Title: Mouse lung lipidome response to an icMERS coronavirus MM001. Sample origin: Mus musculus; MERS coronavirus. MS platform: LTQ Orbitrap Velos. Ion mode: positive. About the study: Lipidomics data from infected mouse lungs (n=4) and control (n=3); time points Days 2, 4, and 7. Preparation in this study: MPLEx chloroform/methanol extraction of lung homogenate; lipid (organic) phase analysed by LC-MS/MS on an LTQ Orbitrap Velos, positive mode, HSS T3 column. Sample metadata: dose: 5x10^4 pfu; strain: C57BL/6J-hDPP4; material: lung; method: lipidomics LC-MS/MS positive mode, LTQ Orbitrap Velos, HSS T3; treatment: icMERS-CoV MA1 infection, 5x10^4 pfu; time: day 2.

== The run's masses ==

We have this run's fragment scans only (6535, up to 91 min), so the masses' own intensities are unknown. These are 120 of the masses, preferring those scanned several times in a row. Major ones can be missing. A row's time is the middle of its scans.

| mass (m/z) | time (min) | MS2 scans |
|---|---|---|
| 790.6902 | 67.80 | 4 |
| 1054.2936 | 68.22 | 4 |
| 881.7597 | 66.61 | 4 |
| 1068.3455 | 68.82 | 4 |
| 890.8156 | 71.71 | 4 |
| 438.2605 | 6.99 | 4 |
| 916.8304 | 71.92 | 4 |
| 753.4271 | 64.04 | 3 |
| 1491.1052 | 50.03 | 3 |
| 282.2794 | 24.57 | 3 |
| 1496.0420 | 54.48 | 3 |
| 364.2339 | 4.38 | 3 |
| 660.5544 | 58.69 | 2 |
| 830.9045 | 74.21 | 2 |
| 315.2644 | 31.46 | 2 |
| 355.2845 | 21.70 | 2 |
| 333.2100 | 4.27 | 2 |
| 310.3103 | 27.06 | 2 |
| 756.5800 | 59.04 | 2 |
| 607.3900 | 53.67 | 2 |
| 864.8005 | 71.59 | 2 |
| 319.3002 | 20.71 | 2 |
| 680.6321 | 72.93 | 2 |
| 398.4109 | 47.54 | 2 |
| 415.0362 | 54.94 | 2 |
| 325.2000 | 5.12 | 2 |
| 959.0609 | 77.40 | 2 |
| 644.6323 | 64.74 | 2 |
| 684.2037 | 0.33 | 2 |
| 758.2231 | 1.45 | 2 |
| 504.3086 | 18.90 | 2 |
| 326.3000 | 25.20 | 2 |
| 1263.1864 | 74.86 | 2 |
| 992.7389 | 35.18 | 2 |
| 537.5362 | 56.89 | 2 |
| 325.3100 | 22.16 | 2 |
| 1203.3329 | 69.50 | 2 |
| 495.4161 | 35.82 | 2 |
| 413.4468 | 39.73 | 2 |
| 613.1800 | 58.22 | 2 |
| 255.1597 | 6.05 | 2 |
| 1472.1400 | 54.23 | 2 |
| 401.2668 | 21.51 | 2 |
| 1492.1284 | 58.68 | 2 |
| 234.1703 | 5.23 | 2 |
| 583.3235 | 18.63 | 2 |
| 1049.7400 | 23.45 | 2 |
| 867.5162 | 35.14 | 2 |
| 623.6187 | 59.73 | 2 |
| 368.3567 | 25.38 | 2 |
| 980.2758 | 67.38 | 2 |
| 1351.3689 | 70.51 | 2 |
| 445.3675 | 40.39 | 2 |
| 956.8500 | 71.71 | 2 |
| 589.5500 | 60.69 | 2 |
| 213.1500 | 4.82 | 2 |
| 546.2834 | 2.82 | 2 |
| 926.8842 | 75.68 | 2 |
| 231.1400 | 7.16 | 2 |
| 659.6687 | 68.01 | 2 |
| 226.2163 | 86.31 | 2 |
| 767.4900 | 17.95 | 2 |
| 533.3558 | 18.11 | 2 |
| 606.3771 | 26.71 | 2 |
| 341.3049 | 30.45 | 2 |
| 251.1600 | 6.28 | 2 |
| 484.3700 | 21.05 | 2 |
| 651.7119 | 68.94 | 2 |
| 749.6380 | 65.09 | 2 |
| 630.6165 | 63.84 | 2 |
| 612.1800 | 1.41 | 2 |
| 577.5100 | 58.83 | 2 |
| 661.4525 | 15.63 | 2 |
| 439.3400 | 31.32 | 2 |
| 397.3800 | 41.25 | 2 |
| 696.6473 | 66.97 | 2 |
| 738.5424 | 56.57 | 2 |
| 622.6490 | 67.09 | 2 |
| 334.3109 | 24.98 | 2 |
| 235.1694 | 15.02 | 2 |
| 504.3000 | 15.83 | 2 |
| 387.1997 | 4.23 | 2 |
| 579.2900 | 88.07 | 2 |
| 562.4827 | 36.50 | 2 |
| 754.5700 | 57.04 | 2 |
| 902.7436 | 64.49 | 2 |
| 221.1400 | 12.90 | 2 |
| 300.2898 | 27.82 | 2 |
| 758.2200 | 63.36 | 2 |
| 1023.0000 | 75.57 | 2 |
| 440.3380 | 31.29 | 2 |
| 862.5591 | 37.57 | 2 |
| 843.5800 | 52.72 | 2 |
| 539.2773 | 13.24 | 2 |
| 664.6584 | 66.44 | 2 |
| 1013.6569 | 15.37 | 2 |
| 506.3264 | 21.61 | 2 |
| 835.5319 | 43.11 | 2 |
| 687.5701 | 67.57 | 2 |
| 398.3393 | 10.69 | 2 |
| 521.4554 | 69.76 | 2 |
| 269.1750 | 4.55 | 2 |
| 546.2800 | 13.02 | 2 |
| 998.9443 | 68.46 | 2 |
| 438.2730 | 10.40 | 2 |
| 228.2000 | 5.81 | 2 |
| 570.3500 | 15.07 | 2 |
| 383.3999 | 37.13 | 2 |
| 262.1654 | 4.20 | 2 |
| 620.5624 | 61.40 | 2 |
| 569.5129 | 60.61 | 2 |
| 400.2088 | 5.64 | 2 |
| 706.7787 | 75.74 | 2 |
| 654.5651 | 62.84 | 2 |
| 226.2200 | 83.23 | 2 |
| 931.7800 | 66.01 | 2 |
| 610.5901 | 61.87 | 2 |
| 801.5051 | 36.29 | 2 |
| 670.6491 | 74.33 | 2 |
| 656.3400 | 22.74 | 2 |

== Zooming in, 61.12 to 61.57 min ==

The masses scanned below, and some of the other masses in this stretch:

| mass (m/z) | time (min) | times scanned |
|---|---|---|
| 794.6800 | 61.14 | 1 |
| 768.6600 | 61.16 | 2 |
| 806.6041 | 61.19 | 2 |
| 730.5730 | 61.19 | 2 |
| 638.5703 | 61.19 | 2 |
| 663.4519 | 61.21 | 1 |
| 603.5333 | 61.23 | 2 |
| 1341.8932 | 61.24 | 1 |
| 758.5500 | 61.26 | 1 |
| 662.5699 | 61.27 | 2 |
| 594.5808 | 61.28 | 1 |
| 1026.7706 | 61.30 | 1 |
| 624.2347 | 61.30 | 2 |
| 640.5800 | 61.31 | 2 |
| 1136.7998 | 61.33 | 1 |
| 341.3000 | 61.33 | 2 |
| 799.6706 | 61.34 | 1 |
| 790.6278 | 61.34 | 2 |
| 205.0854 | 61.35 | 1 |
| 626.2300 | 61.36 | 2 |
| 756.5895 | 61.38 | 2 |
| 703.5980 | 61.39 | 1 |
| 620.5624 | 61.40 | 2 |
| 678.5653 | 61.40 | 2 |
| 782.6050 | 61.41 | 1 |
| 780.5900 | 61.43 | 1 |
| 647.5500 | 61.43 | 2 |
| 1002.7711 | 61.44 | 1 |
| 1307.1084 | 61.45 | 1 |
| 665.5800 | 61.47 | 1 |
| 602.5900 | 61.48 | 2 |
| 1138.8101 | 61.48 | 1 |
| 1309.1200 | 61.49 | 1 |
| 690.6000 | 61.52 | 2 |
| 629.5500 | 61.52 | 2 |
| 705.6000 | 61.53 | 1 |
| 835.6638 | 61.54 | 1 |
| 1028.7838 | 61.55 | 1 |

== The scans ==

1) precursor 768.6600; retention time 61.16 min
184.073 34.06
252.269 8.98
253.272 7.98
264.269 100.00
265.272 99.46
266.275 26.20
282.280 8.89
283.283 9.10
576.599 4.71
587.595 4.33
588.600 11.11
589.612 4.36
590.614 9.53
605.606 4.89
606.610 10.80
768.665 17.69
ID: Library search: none. No confident formula. Losses from the precursor: C6H10O5 to 606.610, C6H12O6 to 588.600.

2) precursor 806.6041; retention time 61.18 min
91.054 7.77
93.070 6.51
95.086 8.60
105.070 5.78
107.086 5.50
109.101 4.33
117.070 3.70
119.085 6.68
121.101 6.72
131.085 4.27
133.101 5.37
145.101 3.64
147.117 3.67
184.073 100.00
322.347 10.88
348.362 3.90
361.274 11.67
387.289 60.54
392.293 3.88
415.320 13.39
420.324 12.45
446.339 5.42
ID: Best ion formula, uncertain: C47H85NO7P+. (p = 0.69).
Assigned peaks: 91.054: C7H7+; 93.070: C7H9+; 95.086: C7H11+; 105.070: C8H9+; 107.086: C8H11+; 109.101: C8H13+; 119.085: C9H11+; 121.101: C9H13+; 131.085: C10H11+; 133.101: C10H13+; 184.073: C5H15NO4P+; 322.347: C22H44N+; 361.274: C23H37O3+; 387.289: C25H39O3+; 415.320: C27H43O3+; 446.339: C24H49NO4P+

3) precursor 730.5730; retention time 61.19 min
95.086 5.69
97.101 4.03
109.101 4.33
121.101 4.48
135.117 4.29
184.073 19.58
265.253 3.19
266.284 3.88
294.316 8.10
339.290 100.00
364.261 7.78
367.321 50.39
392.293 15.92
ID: Composition C41H81NO7P+; not identified further. (p = 0.99).
Assigned peaks: 95.086: C7H11+; 97.101: C7H13+; 109.101: C8H13+; 121.101: C9H13+; 135.117: C10H15+; 184.073: C5H15NO4P+; 294.316: C20H40N+; 339.290: C21H39O3+; 367.321: C23H43O3+

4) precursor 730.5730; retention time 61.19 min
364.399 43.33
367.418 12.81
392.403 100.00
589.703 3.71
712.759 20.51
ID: Composition C41H81NO7P+; not identified further. This scan alone may not settle the call. (p = 0.97)

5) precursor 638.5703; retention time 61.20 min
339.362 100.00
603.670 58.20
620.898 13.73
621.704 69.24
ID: Best ion formula, uncertain: C39H76NO5+.

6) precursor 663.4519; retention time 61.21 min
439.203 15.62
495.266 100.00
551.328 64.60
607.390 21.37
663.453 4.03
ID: Level 2: Tris(2,4-di-tert-butylphenyl)phosphate | C42H63O4P | [M+H]+ | P(=O)(Oc1ccc(C(C)(C)C)cc1C(C)(C)C)(Oc1ccc(C(C)(C)C)cc1C(C)(C)C)Oc1ccc(C(C)(C)C)cc1C(C)(C)C Stereochemistry is not determined. (Organic phosphoric acids and derivatives).
Assigned peaks: 439.203: C26H32O4P+; 495.266: C30H40O4P+; 551.328: C34H48O4P+; 607.390: C38H56O4P+ (C4H8 lost); 663.453: C42H64O4P+ (precursor)

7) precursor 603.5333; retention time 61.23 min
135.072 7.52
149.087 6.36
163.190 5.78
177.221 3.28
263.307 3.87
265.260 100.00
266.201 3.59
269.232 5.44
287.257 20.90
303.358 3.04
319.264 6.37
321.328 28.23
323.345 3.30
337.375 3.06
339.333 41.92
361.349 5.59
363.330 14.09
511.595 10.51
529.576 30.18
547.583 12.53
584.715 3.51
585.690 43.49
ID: Best ion formula, uncertain: C39H71O4+.

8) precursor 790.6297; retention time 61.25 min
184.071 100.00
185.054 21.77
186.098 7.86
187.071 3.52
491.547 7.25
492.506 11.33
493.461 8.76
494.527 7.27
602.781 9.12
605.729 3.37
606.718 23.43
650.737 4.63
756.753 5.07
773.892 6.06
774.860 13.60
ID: Composition C44H89NO8P+; not identified further.

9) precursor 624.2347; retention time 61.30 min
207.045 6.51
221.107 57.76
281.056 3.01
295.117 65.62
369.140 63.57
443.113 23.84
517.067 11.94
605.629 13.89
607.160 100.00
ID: Reads as siloxane background ion. This scan alone may not settle the call. (p = 0.93)

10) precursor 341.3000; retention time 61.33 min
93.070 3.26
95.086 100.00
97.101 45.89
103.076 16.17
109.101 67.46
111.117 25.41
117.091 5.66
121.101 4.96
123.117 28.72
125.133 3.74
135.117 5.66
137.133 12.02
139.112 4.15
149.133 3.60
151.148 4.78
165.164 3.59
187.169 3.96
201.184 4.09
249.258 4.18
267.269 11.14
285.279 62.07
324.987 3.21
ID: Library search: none. No confident formula. Low-mass fragments fit 137.133 C10H17+, 135.117 C10H15+, 123.117 C9H15+, 111.117 C8H15+, 109.101 C8H13+, 97.101 C7H13+, 95.086 C7H11+.

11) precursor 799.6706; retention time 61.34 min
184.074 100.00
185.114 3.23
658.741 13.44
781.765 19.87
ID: sphingomyelin; SM 41:2;O2; C46H91N2O6P; [M+H]+.
Assigned peaks: 184.074: C5H15NO4P+

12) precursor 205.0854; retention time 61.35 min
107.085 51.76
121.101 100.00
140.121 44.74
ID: Best ion formula, uncertain: C12H13O3+. (p = 0.59).
Assigned peaks: 107.085: C8H11+ (C4H2O3 lost); 121.101: C9H13+ (C3O3 lost)

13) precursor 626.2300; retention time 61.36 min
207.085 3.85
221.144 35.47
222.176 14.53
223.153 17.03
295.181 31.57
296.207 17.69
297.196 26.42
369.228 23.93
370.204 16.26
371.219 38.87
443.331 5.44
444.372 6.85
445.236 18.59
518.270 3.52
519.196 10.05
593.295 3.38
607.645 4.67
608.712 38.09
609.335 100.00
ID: Reads as siloxane background ion. This scan alone may not settle the call. (p = 0.93)

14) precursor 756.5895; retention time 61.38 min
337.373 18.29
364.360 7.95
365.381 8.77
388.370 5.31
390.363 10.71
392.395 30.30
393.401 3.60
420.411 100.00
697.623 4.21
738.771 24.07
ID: Composition C43H83NO7P+; not identified further. This scan alone may not settle the call.

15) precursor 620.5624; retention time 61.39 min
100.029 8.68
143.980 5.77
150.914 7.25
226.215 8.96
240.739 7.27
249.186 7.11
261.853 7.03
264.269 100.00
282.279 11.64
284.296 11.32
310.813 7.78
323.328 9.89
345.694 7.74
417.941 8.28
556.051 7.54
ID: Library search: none. Ranked ion formulas (unconfirmed): C39H74NO4+, score 0.53. Top candidate: [M+NH4]+ of C39H70O4. Assuming C39H74NO4+: fragment formulas: 323.328 C22H43O+, 284.296 C18H38NO+, 282.279 C18H36NO+, 264.269 C18H34N+, 249.186 C16H25O2+.

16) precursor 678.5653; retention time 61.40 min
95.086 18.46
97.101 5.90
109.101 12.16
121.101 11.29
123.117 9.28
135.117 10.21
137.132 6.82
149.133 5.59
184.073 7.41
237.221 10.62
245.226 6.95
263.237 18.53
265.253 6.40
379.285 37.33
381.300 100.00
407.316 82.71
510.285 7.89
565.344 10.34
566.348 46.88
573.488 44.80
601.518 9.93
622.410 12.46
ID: C41H76NO6+; most likely C41H72O6 as [M+NH4]+. No structure assigned. (p = 0.96). Likely class: Glycerolipids.
Assigned peaks: 95.086: C7H11+; 97.101: C7H13+; 109.101: C8H13+; 121.101: C9H13+; 123.117: C9H15+; 135.117: C10H15+; 137.132: C10H17+; 149.133: C11H17+; 237.221: C16H29O+; 245.226: C18H29+; 263.237: C18H31O+; 265.253: C18H33O+; 379.285: C23H39O4+; 381.300: C23H41O4+; 407.316: C25H43O4+; 573.488: C37H65O4+; 601.518: C39H69O4+ (C2H7NO2 lost)

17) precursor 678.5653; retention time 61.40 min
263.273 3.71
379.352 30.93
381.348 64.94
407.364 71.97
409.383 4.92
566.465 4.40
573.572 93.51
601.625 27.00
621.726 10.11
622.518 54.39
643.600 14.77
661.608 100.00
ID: Composition C41H76NO6+; not identified further. This scan alone may not settle the call.

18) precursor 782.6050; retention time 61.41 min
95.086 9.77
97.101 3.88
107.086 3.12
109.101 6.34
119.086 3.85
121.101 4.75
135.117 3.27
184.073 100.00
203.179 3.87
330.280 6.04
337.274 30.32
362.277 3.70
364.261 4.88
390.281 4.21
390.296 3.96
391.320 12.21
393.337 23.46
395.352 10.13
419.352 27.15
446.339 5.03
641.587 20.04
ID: Composition C45H85NO7P+; not identified further. (p = 0.98). Likely class: Glycerophospholipids.
Assigned peaks: 95.086: C7H11+; 109.101: C8H13+; 121.101: C9H13+; 184.073: C5H15NO4P+; 330.280: C22H36NO+; 337.274: C21H37O3+; 390.281: C27H36NO+; 391.320: C25H43O3+; 393.337: C25H45O3+; 395.352: C25H47O3+; 419.352: C27H47O3+; 446.339: C24H49NO4P+; 641.587: C43H77O3+

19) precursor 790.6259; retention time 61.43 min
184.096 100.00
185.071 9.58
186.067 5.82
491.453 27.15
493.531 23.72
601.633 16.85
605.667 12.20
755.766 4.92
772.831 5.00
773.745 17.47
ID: Best ion formula, uncertain: C44H89NO8P+. This scan alone may not settle the call. (p = 0.70).
Assigned peaks: 184.096: C9H14NO3+; 493.531: C34H69O+; 601.633: C42H81O+

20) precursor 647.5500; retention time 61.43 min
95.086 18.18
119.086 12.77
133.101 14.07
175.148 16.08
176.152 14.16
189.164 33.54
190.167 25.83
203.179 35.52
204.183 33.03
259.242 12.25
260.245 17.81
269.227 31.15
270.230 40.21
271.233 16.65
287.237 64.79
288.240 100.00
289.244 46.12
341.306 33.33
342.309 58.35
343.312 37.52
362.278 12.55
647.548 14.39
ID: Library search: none. No confident formula. Low-mass fragments fit 133.101 C10H13+, 119.086 C9H11+, 95.086 C7H11+.

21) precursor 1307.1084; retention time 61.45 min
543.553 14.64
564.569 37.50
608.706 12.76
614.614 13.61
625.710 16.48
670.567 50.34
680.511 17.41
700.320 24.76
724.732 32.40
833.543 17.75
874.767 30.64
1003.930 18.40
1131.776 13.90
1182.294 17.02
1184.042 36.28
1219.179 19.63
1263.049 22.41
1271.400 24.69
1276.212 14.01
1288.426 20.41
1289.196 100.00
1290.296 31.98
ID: Best ion formula, uncertain: C82H148NO10+. Another ion of the same compound would help confirm this. Some main peaks are unassigned, so the spectrum may be mixed.

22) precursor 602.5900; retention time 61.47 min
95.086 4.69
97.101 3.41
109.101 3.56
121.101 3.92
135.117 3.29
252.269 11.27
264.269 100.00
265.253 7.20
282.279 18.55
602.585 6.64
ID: A weak lead: Cer 40:2;O2, C40H77NO3, [M+H-H2O]+. (p = 0.67).
Assigned peaks: 95.086: C7H11+; 252.269: C17H34N+; 264.269: C18H34N+; 265.253: C18H33O+; 282.279: C18H36NO+; 602.585: C40H76NO2+ (precursor)

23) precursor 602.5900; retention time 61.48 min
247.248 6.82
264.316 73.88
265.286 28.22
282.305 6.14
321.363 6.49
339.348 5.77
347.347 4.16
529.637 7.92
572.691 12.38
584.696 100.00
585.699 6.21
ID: Composition C40H76NO2+; not identified further. This scan alone may not settle the call. Some main peaks are unassigned, so the spectrum may be mixed.

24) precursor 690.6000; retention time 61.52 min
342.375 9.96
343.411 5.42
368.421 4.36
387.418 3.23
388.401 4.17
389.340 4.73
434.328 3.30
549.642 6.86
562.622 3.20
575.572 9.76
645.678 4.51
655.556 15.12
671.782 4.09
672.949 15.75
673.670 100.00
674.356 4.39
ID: Best ion formula, uncertain: C43H80NO5+. Some main peaks are unassigned, so the spectrum may be mixed.

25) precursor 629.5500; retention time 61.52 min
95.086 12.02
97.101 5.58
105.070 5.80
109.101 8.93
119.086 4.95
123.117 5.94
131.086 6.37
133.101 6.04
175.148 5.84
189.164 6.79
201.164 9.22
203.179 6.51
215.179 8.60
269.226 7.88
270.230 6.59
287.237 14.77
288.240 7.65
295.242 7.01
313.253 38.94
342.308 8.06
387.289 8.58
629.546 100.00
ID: Composition C41H73O4+; not identified further. (p = 1.00).
Assigned peaks: 95.086: C7H11+; 97.101: C7H13+; 105.070: C8H9+; 109.101: C8H13+; 119.086: C9H11+; 123.117: C9H15+; 131.086: C10H11+; 133.101: C10H13+; 175.148: C13H19+; 189.164: C14H21+; 201.164: C15H21+; 203.179: C15H23+; 215.179: C16H23+; 269.226: C20H29+; 287.237: C20H31O+; 295.242: C22H31+; 313.253: C22H33O+; 387.289: C25H39O3+; 629.546: C41H73O4+ (precursor)

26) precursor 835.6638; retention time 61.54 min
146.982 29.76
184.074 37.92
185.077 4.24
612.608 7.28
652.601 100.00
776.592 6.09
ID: C47H93N2NaO6P+; most likely C47H93N2O6P as [M+Na]+. No structure assigned. (p = 0.95).
Assigned peaks: 146.982: C2H5NaO4P+; 776.592: C44H84NNaO6P+ (C3H9N lost)

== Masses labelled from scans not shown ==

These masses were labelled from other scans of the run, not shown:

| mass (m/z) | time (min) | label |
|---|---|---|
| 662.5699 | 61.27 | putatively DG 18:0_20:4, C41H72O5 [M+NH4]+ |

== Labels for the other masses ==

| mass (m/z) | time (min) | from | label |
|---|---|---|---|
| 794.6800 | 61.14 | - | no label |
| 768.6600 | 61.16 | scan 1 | no label |
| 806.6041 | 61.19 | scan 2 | tentatively C47H85NO7P+ |
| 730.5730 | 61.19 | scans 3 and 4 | C41H81NO7P+ |
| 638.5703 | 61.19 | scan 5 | tentatively C39H76NO5+ |
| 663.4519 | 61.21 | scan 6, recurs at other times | putatively Tris(2,4-di-tert-butylphenyl)phosphate, C42H63O4P [M+H]+, usually a lab contaminant (perhaps background, or a peak's tail) |
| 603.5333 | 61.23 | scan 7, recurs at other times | tentatively C39H71O4+ (perhaps background, or a peak's tail) |
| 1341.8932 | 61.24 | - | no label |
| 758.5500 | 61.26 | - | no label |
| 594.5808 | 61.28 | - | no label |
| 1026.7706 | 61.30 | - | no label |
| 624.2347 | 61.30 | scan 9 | probably a siloxane background ion |
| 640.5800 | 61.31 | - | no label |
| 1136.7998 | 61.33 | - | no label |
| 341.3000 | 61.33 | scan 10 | no label |
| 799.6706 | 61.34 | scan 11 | SM 41:2;O2, C46H91N2O6P [M+H]+ |
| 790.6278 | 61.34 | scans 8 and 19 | probably C44H89NO8P+ |
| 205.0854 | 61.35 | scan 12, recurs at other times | tentatively C12H13O3+ (perhaps background, or a peak's tail) |
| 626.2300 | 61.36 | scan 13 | probably a siloxane background ion |
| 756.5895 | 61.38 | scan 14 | probably C43H83NO7P+ |
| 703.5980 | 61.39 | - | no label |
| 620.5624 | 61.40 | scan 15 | no label |
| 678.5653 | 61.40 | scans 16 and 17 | probably C41H72O6 [M+NH4]+ |
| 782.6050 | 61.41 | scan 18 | C45H85NO7P+ |
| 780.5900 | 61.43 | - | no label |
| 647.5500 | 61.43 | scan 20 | no label |
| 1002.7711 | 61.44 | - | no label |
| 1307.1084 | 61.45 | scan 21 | tentatively C82H148NO10+ (the spectrum may be mixed) |
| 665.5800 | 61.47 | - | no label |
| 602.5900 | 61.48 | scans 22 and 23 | tentatively Cer 40:2;O2, C40H77NO3 [M+H-H2O]+ |
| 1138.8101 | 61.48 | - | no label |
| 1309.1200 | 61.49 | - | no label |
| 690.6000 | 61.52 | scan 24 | tentatively C43H80NO5+ (the spectrum may be mixed) |
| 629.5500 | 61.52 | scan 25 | C41H73O4+ |
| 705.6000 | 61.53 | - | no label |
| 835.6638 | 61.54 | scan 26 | probably C47H93N2O6P [M+Na]+ |
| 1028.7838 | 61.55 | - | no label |